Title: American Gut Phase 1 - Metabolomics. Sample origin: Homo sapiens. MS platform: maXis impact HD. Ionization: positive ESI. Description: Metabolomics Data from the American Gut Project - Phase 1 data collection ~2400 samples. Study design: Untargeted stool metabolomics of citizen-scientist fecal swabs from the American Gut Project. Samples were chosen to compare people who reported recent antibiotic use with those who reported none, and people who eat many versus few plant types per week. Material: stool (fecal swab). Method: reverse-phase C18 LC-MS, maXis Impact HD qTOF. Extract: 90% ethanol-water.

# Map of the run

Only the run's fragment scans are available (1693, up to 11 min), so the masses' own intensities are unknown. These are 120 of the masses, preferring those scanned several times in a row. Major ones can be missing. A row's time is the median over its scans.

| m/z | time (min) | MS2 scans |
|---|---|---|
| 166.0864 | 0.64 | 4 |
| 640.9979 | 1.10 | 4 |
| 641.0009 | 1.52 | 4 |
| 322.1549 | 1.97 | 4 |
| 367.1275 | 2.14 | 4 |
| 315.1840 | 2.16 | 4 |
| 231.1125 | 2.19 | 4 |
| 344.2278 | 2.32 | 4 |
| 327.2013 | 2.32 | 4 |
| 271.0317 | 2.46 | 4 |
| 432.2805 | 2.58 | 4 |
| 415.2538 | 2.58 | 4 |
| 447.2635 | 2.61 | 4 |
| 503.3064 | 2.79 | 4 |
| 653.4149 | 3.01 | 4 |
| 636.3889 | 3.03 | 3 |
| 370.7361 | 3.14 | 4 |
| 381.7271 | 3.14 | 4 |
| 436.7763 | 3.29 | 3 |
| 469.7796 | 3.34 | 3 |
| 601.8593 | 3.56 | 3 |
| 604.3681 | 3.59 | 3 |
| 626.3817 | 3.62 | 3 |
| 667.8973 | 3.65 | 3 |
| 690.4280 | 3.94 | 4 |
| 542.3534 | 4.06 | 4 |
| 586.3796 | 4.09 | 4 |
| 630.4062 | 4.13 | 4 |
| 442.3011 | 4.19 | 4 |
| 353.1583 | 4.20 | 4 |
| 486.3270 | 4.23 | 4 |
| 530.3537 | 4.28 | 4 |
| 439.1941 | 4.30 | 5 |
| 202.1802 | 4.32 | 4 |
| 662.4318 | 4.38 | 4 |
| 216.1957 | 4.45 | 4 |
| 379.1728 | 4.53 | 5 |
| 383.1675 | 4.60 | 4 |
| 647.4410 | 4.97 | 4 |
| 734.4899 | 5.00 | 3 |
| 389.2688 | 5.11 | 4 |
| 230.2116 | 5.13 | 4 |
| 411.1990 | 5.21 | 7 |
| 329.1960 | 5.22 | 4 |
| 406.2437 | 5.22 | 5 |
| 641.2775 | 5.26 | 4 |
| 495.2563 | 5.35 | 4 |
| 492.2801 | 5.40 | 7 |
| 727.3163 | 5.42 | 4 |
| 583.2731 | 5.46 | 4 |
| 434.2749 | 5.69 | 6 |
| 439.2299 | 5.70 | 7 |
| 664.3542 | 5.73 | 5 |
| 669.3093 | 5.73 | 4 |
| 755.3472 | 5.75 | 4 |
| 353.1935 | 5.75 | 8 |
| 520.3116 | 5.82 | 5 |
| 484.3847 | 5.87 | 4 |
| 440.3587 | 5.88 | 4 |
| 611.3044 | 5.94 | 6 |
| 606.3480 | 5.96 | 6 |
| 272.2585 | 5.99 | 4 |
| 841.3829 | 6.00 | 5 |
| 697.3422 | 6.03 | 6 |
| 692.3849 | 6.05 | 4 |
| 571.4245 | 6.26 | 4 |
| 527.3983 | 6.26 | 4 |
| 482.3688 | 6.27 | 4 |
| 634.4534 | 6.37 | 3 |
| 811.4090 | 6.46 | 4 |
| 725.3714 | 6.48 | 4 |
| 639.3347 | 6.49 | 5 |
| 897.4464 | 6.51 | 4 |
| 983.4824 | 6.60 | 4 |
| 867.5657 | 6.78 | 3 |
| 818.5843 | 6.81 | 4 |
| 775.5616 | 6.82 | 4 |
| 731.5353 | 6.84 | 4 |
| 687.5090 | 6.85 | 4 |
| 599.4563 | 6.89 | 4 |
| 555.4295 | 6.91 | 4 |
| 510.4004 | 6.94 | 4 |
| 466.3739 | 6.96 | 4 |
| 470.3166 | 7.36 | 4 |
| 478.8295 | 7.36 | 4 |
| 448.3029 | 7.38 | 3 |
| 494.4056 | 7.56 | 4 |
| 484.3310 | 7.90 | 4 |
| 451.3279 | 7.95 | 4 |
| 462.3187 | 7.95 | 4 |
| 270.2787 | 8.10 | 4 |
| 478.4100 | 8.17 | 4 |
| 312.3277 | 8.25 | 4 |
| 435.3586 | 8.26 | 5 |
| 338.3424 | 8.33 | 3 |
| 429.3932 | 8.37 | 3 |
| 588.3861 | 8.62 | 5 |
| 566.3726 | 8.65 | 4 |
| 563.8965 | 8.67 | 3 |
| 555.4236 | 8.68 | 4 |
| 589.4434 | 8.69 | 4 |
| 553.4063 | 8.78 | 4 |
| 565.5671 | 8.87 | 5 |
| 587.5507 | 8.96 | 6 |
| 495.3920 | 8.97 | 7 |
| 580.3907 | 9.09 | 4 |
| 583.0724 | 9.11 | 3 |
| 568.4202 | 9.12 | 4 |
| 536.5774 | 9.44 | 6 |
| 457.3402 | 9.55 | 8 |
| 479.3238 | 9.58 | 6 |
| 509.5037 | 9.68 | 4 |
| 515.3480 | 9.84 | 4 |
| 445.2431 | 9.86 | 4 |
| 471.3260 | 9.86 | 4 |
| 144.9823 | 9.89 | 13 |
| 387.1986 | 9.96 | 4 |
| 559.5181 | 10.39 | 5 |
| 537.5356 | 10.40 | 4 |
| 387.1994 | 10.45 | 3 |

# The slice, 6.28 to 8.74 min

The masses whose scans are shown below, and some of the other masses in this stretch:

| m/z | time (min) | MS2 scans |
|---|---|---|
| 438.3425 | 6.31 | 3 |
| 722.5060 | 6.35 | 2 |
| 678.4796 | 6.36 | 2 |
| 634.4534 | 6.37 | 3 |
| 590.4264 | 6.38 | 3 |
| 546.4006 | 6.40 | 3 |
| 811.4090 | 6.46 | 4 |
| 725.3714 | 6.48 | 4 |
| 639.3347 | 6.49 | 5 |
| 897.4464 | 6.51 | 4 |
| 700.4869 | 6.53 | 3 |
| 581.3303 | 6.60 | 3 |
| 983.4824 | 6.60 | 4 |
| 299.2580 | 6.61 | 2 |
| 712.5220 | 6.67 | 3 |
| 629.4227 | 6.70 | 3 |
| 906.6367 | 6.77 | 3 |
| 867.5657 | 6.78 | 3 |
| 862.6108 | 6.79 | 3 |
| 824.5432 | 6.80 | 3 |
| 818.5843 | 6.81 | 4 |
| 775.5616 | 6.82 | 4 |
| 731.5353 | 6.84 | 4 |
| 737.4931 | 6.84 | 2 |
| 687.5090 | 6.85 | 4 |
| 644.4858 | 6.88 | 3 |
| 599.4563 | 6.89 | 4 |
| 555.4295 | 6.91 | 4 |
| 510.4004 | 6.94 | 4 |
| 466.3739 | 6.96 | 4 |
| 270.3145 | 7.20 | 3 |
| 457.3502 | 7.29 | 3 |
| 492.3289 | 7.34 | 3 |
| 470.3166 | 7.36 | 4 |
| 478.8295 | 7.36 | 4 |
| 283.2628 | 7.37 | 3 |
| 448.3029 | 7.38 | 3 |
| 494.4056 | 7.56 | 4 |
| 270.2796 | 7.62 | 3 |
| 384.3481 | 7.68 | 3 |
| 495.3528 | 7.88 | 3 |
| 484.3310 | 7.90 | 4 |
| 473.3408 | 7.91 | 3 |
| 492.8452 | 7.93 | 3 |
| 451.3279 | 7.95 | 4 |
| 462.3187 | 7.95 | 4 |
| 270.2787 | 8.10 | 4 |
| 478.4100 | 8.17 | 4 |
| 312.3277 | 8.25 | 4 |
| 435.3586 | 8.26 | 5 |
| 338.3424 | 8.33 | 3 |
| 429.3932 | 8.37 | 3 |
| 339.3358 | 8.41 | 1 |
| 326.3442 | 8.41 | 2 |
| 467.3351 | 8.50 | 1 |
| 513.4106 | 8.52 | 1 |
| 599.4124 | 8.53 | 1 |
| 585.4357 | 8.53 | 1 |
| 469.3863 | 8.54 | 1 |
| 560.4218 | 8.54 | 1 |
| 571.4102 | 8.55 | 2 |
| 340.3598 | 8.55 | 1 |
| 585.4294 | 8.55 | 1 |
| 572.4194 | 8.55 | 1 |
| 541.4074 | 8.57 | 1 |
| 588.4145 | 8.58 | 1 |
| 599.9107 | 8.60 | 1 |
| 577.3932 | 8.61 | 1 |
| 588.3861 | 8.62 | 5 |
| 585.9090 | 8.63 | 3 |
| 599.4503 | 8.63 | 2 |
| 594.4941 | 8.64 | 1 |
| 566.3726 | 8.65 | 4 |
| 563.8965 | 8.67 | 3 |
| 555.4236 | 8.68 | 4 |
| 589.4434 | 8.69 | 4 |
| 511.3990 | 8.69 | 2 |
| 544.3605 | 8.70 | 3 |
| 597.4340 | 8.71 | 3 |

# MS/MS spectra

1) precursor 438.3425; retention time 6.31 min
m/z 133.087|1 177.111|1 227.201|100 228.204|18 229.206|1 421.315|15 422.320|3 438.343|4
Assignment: [M+NH4]+ of C22H44O7; probably CCCCCCCCCCCC(=O)OCCOCCOCCOCCOCCO or a near isomer. Class: Fatty Acyls.
Peak formulas, by exact mass: 227.201 C14H27O2+; 421.315 C22H45O7+ loss of NH3; 438.343 C22H48NO7+ precursor

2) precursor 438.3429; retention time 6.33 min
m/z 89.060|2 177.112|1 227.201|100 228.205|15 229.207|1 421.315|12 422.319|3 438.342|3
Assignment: [M+NH4]+ of C22H44O7; probably CCCCCCCCCCCC(=O)OCCOCCOCCOCCOCCO or a near isomer. Class: Fatty Acyls.
Peak formulas, by exact mass: 227.201 C14H27O2+; 421.315 C22H45O7+ loss of NH3; 438.342 C22H48NO7+ precursor

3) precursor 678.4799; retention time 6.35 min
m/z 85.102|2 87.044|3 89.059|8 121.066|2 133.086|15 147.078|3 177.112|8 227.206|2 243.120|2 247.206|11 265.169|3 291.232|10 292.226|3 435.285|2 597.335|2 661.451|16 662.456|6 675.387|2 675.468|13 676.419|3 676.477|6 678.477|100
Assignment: Likely formula C35H64O11 ([M+NH4]+, ion C35H68NO11+).
Peak formulas, by exact mass: 85.102 C6H13+; 87.044 C4H7O2+; 89.059 C4H9O2+; 177.112 C8H17O4+; 247.206 C17H27O+; 291.232 C19H31O2+; 292.226 C18H30NO2+; 661.451 C35H65O11+ loss of NH3; 678.477 C35H68NO11+ precursor
Structure candidates for C35H64O11 [M+NH4]+, most likely first: 26% CCCCCCCCCc1ccc(OCCOCCOCCOCCOCCOCCOCCOCCOCCOCCO)cc1; 19% CCCCCCC(C)(C)c1ccc(OCCOCCOCCOCCOCCOCCOCCOCCOCCOCCO)cc1; 55% something else

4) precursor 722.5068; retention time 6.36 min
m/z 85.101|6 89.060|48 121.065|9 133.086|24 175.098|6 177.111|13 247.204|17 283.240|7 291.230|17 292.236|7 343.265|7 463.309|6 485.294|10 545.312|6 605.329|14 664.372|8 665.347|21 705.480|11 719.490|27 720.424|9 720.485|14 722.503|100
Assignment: Tentatively CCCCCCCCCc1ccc(OCCOCCOCCOCCOCCOCCOCCOCCOCCOCCOCCO)cc1 (C37H68O12, [M+NH4]+). Class: Phenol ethers.
Peak formulas, by exact mass: 85.101 C6H13+; 89.060 C4H9O2+; 121.065 C8H9O+; 175.098 C11H13NO+•; 177.111 C8H17O4+; 247.204 C17H27O+; 283.240 C21H31+; 291.230 C19H31O2+; 485.294 C22H45O11+; 705.480 C37H69O12+ loss of NH3; 722.503 C37H72NO12+ precursor
Structure candidates for C37H68O12 [M+NH4]+, most likely first: 55% CCCCCCCCCc1ccc(OCCOCCOCCOCCOCCOCCOCCOCCOCCOCCOCCO)cc1; 45% something else

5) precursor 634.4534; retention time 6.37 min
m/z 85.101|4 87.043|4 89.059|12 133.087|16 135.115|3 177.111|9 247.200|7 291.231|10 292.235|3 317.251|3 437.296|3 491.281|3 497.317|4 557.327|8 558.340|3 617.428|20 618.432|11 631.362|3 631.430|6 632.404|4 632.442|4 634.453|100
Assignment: Tentatively Nonoxynol-9, CCCCCCCCCc1ccc(OCCOCCOCCOCCOCCOCCOCCOCCOCCO)cc1 (C33H60O10, [M+NH4]+).
Peak formulas, by exact mass: 85.101 C6H13+; 87.043 C4H7O2+; 89.059 C4H9O2+; 177.111 C8H17O4+; 291.231 C19H31O2+; 491.281 C24H43O10+ loss of C9H21N; 617.428 C33H61O10+ loss of NH3; 634.453 C33H64NO10+ precursor
Structure candidates for C33H60O10 [M+NH4]+, most likely first: 67% Nonoxynol-9, CCCCCCCCCc1ccc(OCCOCCOCCOCCOCCOCCOCCOCCOCCO)cc1; 5% CCC(C)CC(C)(CC)c1ccc(OCCOCCOCCOCCOCCOCCOCCOCCOCCO)cc1; 5% CCC(C)CCC(CC)c1ccc(OCCOCCOCCOCCOCCOCCOCCOCCOCCO)cc1; 3% CCCCCCC(C)(C)c1ccc(OCCOCCOCCOCCOCCOCCOCCOCCOCCO)cc1; 20% something else

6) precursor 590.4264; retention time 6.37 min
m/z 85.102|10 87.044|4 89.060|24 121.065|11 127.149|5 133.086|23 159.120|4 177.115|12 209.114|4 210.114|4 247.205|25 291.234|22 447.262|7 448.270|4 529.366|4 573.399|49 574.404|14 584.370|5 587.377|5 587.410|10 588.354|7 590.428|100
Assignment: Best ion formula, uncertain: C31H60NO9+.
Peak formulas, by exact mass: 85.102 C6H13+; 87.044 C4H7O2+; 121.065 C8H9O+; 127.149 C9H19+; 247.205 C17H27O+; 573.399 C31H57O9+ loss of NH3; 590.428 C31H60NO9+ precursor

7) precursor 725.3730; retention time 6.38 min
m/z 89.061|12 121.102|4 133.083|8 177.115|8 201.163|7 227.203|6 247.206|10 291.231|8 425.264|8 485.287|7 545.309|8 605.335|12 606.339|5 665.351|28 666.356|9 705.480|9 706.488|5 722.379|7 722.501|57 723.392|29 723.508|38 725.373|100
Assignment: Best ion formula, uncertain: C35H58NaO14+. A better scan would help confirm this.

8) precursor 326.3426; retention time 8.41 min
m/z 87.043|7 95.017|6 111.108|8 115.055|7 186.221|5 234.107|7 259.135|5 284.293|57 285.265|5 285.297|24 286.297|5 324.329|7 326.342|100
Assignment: Best ion formula, uncertain: C21H44NO+.

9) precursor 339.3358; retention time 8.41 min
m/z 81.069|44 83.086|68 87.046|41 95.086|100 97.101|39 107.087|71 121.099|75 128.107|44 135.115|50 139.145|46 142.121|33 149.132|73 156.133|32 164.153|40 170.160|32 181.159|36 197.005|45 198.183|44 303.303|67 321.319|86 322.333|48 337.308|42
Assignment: Fragments with one fitting formula: 128.107 C7H14NO+, 97.101 C7H13+, 83.086 C6H11+, 81.069 C6H9+.

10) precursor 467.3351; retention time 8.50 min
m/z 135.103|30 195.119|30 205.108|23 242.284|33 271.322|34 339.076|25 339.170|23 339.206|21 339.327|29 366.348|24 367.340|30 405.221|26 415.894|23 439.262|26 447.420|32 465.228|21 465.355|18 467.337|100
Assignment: Best ion formula, uncertain: C25H48NaO6+. This ion alone may not settle the call.

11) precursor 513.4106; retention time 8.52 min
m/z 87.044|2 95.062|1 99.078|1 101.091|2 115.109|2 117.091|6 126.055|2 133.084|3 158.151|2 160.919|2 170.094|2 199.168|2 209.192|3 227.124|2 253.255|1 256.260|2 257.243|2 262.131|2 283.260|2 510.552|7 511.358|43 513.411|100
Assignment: Best ion formula, uncertain: C28H58NaO6+. This ion alone may not settle the call.

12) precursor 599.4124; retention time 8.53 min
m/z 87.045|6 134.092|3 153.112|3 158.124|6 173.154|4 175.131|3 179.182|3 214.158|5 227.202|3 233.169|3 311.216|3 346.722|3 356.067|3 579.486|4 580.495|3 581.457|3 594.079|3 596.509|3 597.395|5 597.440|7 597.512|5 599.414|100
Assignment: Best ion formula, uncertain: C33H59O9+. A better scan would help confirm this.

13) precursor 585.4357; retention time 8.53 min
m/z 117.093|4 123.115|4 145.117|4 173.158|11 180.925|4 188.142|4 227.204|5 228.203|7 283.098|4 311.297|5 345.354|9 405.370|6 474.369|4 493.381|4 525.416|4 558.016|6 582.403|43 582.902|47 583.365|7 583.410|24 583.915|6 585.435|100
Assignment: Best ion formula, uncertain: C31H62NaO8+. A better scan would help confirm this. Much of the strong signal is not assigned to this ion.

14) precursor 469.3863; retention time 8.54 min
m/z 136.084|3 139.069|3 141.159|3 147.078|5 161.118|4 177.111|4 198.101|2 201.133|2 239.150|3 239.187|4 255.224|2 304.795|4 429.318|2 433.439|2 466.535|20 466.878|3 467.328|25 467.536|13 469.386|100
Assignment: Ion formula C26H54NaO5+; adduct and structure open. This ion alone may not settle the call.

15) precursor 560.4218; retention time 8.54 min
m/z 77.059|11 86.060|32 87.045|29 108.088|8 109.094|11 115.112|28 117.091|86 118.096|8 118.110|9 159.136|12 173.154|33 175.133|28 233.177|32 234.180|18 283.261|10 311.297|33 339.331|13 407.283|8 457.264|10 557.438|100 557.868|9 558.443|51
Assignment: Fragments with one fitting formula: 173.154 C10H21O2+, 115.112 C7H15O+, 87.045 C4H7O2+, 86.060 C4H8NO+, 77.059 C3H9O2+.

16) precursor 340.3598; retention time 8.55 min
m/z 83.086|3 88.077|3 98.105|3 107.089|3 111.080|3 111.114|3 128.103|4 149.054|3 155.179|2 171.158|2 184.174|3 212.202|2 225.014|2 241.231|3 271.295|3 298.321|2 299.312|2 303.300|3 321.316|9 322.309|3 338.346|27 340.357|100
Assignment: Fragments with one fitting formula: 83.086 C6H11+.

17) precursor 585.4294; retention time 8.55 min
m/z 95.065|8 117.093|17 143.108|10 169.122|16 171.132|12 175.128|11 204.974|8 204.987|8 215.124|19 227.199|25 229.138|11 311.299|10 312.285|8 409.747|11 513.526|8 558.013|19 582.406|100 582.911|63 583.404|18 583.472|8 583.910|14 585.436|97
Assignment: Best ion formula, uncertain: C31H62NaO8+. A better scan would help confirm this.

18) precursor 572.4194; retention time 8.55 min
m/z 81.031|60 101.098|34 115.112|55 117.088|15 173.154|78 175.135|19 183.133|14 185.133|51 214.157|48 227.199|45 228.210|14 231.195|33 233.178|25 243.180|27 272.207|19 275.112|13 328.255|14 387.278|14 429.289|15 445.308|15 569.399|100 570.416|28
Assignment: Fragments with one fitting formula: 173.154 C10H21O2+, 115.112 C7H15O+.

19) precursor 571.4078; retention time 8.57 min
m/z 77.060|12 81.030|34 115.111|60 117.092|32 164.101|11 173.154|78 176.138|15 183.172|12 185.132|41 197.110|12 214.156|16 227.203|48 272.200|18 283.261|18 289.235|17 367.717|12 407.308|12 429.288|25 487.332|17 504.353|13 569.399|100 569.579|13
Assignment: Fragments with one fitting formula: 173.154 C10H21O2+, 77.060 C3H9O2+.

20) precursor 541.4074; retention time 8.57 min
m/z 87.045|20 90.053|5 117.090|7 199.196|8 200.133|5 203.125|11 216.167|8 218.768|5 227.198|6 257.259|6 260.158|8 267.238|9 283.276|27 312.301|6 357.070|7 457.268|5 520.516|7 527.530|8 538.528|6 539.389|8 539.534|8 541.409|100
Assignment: Best ion formula, uncertain: C29H58NaO7+. This ion alone may not settle the call.

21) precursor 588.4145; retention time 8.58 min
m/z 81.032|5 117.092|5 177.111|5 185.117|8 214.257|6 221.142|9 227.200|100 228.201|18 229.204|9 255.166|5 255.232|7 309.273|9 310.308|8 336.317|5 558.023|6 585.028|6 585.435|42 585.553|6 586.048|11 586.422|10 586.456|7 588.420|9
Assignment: Best ion formula, uncertain: C31H58NO9+. A better scan would help confirm this.
Peak formulas, by exact mass: 185.117 C10H17O3+; 227.200 C14H27O2+; 255.232 C16H31O2+

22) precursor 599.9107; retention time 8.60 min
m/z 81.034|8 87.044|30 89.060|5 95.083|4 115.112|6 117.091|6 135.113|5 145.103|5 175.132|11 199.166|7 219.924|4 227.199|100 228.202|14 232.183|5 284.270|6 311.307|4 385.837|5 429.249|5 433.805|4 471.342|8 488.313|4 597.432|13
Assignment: Fragments with one fitting formula: 117.091 C6H13O2+, 87.044 C4H7O2+, 81.034 C5H5O+.

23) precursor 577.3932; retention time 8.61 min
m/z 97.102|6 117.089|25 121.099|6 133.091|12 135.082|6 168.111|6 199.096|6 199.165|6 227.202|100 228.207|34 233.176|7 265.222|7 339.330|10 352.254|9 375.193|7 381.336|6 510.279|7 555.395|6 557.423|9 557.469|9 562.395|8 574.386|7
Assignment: Best ion formula, uncertain: C30H57O10+.

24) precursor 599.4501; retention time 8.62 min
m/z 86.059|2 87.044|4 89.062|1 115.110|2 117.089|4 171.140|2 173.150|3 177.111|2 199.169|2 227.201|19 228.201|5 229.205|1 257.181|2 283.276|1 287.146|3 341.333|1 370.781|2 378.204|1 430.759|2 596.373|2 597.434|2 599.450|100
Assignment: Best ion formula, uncertain: C32H64NaO8+.
Peak formulas, by exact mass: 87.044 C4H7O2+; 199.169 C12H23O2+; 227.201 C14H27O2+; 287.146 C12H24NaO6+; 599.450 C32H64NaO8+ precursor

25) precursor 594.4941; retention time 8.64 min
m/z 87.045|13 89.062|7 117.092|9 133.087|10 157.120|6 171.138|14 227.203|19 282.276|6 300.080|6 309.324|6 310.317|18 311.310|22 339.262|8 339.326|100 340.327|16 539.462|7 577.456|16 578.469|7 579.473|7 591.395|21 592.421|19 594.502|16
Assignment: Best ion formula, uncertain: C32H68NO8+. A better scan would help confirm this. Much of the strong signal is not assigned to this ion.

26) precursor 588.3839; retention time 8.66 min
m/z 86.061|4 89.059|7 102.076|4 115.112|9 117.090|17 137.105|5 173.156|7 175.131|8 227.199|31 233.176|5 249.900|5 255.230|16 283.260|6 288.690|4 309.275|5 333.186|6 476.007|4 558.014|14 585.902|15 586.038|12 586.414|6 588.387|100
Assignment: Fragments with one fitting formula: 115.112 C7H15O+, 89.059 C4H9O2+, 86.061 C4H8NO+.

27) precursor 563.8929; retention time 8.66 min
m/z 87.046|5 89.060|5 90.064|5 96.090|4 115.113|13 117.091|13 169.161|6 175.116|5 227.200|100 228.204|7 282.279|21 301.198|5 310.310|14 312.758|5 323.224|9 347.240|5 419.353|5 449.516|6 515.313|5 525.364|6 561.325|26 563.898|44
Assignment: Fragments with one fitting formula: 117.091 C6H13O2+, 89.060 C4H9O2+.

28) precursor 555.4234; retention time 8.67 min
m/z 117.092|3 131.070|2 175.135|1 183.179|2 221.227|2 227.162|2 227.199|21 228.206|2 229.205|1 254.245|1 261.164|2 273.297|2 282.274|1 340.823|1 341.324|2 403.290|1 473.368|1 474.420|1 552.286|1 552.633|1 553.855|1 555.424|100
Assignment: Ion formula C30H60NaO7+; adduct and structure open. A better scan would help confirm this.

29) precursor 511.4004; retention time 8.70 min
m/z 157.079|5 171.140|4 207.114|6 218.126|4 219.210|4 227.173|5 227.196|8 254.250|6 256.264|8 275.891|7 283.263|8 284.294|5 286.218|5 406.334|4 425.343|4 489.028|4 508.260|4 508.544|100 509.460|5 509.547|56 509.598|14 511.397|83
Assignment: Best ion formula, uncertain: C28H56NaO6+. A better scan would help confirm this. Much of the strong signal is not assigned to this ion.

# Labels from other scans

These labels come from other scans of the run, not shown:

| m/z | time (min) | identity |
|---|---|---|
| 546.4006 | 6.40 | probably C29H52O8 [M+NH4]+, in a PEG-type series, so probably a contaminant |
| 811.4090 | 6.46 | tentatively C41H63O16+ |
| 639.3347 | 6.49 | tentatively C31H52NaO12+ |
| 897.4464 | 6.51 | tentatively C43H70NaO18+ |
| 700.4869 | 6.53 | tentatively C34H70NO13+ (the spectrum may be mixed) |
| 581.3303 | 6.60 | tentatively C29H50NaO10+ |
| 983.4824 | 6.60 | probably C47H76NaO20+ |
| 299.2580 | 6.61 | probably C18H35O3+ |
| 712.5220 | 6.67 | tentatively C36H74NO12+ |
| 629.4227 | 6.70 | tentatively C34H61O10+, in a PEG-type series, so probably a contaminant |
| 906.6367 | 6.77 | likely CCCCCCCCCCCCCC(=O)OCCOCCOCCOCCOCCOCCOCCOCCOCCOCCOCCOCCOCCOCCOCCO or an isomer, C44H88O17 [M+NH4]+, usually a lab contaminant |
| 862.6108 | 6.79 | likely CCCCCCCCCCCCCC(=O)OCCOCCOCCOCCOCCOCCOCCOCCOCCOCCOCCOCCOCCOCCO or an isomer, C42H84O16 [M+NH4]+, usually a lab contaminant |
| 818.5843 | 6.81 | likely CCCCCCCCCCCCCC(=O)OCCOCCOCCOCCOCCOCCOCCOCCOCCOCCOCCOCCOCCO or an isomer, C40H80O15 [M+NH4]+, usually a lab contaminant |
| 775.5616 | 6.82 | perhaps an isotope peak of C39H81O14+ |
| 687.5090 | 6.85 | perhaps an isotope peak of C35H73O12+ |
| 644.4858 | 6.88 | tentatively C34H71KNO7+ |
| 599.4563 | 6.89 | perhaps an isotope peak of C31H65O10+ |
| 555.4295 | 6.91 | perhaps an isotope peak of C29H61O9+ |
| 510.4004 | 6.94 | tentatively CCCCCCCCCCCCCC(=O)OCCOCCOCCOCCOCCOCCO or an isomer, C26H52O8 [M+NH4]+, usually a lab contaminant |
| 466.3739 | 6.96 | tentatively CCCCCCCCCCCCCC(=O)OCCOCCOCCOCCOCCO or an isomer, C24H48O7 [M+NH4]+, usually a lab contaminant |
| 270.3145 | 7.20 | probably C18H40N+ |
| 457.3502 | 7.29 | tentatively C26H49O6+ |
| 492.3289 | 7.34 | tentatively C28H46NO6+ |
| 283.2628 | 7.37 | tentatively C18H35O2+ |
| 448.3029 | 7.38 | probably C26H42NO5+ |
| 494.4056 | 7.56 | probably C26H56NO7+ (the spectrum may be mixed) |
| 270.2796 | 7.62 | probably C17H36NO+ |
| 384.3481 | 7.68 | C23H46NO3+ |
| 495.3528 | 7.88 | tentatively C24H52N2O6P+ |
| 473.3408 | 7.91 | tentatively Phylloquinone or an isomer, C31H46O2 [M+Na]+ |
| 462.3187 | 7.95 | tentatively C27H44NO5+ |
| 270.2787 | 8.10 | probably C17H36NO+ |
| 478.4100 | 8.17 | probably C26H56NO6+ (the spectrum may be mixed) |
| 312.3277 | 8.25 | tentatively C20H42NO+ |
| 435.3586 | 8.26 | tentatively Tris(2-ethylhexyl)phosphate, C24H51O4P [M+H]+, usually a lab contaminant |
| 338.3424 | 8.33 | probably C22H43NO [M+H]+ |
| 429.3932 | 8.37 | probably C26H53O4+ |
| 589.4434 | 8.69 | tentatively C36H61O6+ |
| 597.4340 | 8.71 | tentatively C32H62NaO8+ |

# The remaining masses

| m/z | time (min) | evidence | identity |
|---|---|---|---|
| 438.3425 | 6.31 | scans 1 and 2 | likely CCCCCCCCCCCC(=O)OCCOCCOCCOCCOCCO or an isomer, C22H44O7 [M+NH4]+, usually a lab contaminant |
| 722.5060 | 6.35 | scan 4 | tentatively CCCCCCCCCc1ccc(OCCOCCOCCOCCOCCOCCOCCOCCOCCOCCOCCO)cc1, C37H68O12 [M+NH4]+, usually a lab contaminant |
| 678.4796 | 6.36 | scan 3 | probably C35H64O11 [M+NH4]+, in a PEG-type series, so probably a contaminant |
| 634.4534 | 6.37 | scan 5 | tentatively Nonoxynol-9, C33H60O10 [M+NH4]+, usually a lab contaminant |
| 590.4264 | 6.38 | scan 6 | tentatively C31H60NO9+, in a PEG-type series, so probably a contaminant |
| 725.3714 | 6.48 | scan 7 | tentatively C35H58NaO14+ |
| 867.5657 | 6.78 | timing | probably [M+Na]+ of the molecule that gives 862.6108 (C42H84O16), usually a lab contaminant |
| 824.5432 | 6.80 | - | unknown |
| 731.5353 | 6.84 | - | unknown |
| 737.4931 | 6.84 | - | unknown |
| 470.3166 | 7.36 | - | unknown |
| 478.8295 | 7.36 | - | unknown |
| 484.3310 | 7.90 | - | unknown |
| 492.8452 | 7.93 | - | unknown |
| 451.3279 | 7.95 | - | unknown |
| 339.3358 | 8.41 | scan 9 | unknown |
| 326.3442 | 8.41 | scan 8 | tentatively C21H44NO+ |
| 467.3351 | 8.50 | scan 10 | tentatively C25H48NaO6+ |
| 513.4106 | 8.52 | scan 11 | tentatively C28H58NaO6+ |
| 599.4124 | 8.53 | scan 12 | tentatively C33H59O9+ |
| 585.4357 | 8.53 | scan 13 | tentatively C31H62NaO8+ (the spectrum may be mixed) |
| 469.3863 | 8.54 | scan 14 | probably C26H54NaO5+ |
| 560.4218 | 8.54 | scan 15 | unknown |
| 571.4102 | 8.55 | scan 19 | unknown |
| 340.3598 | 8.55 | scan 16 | unknown |
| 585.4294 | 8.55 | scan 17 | tentatively C31H62NaO8+ |
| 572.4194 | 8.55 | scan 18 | unknown |
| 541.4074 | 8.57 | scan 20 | tentatively C29H58NaO7+ |
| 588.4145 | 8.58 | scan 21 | tentatively C31H58NO9+ |
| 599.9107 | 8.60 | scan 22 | unknown |
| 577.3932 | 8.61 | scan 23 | tentatively C30H57O10+ |
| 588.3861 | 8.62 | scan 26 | unknown |
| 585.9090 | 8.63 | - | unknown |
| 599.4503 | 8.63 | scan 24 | tentatively C32H64NaO8+ |
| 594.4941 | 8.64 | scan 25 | tentatively C32H68NO8+ (the spectrum may be mixed) |
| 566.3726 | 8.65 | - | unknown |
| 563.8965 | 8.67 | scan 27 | unknown |
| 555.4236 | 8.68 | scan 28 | probably C30H60NaO7+ |
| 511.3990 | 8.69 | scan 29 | tentatively C28H56NaO6+ (the spectrum may be mixed) |
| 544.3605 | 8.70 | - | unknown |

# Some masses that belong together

- At 6.79 min, 2 masses probably come from one molecule, likely CCCCCCCCCCCCCC(=O)OCCOCCOCCOCCOCCOCCOCCOCCOCCOCCOCCOCCOCCOCCO or an isomer (C42H84O16), usually a lab contaminant: 862.6108 [M+NH4]+ and 867.5657 [M+Na]+.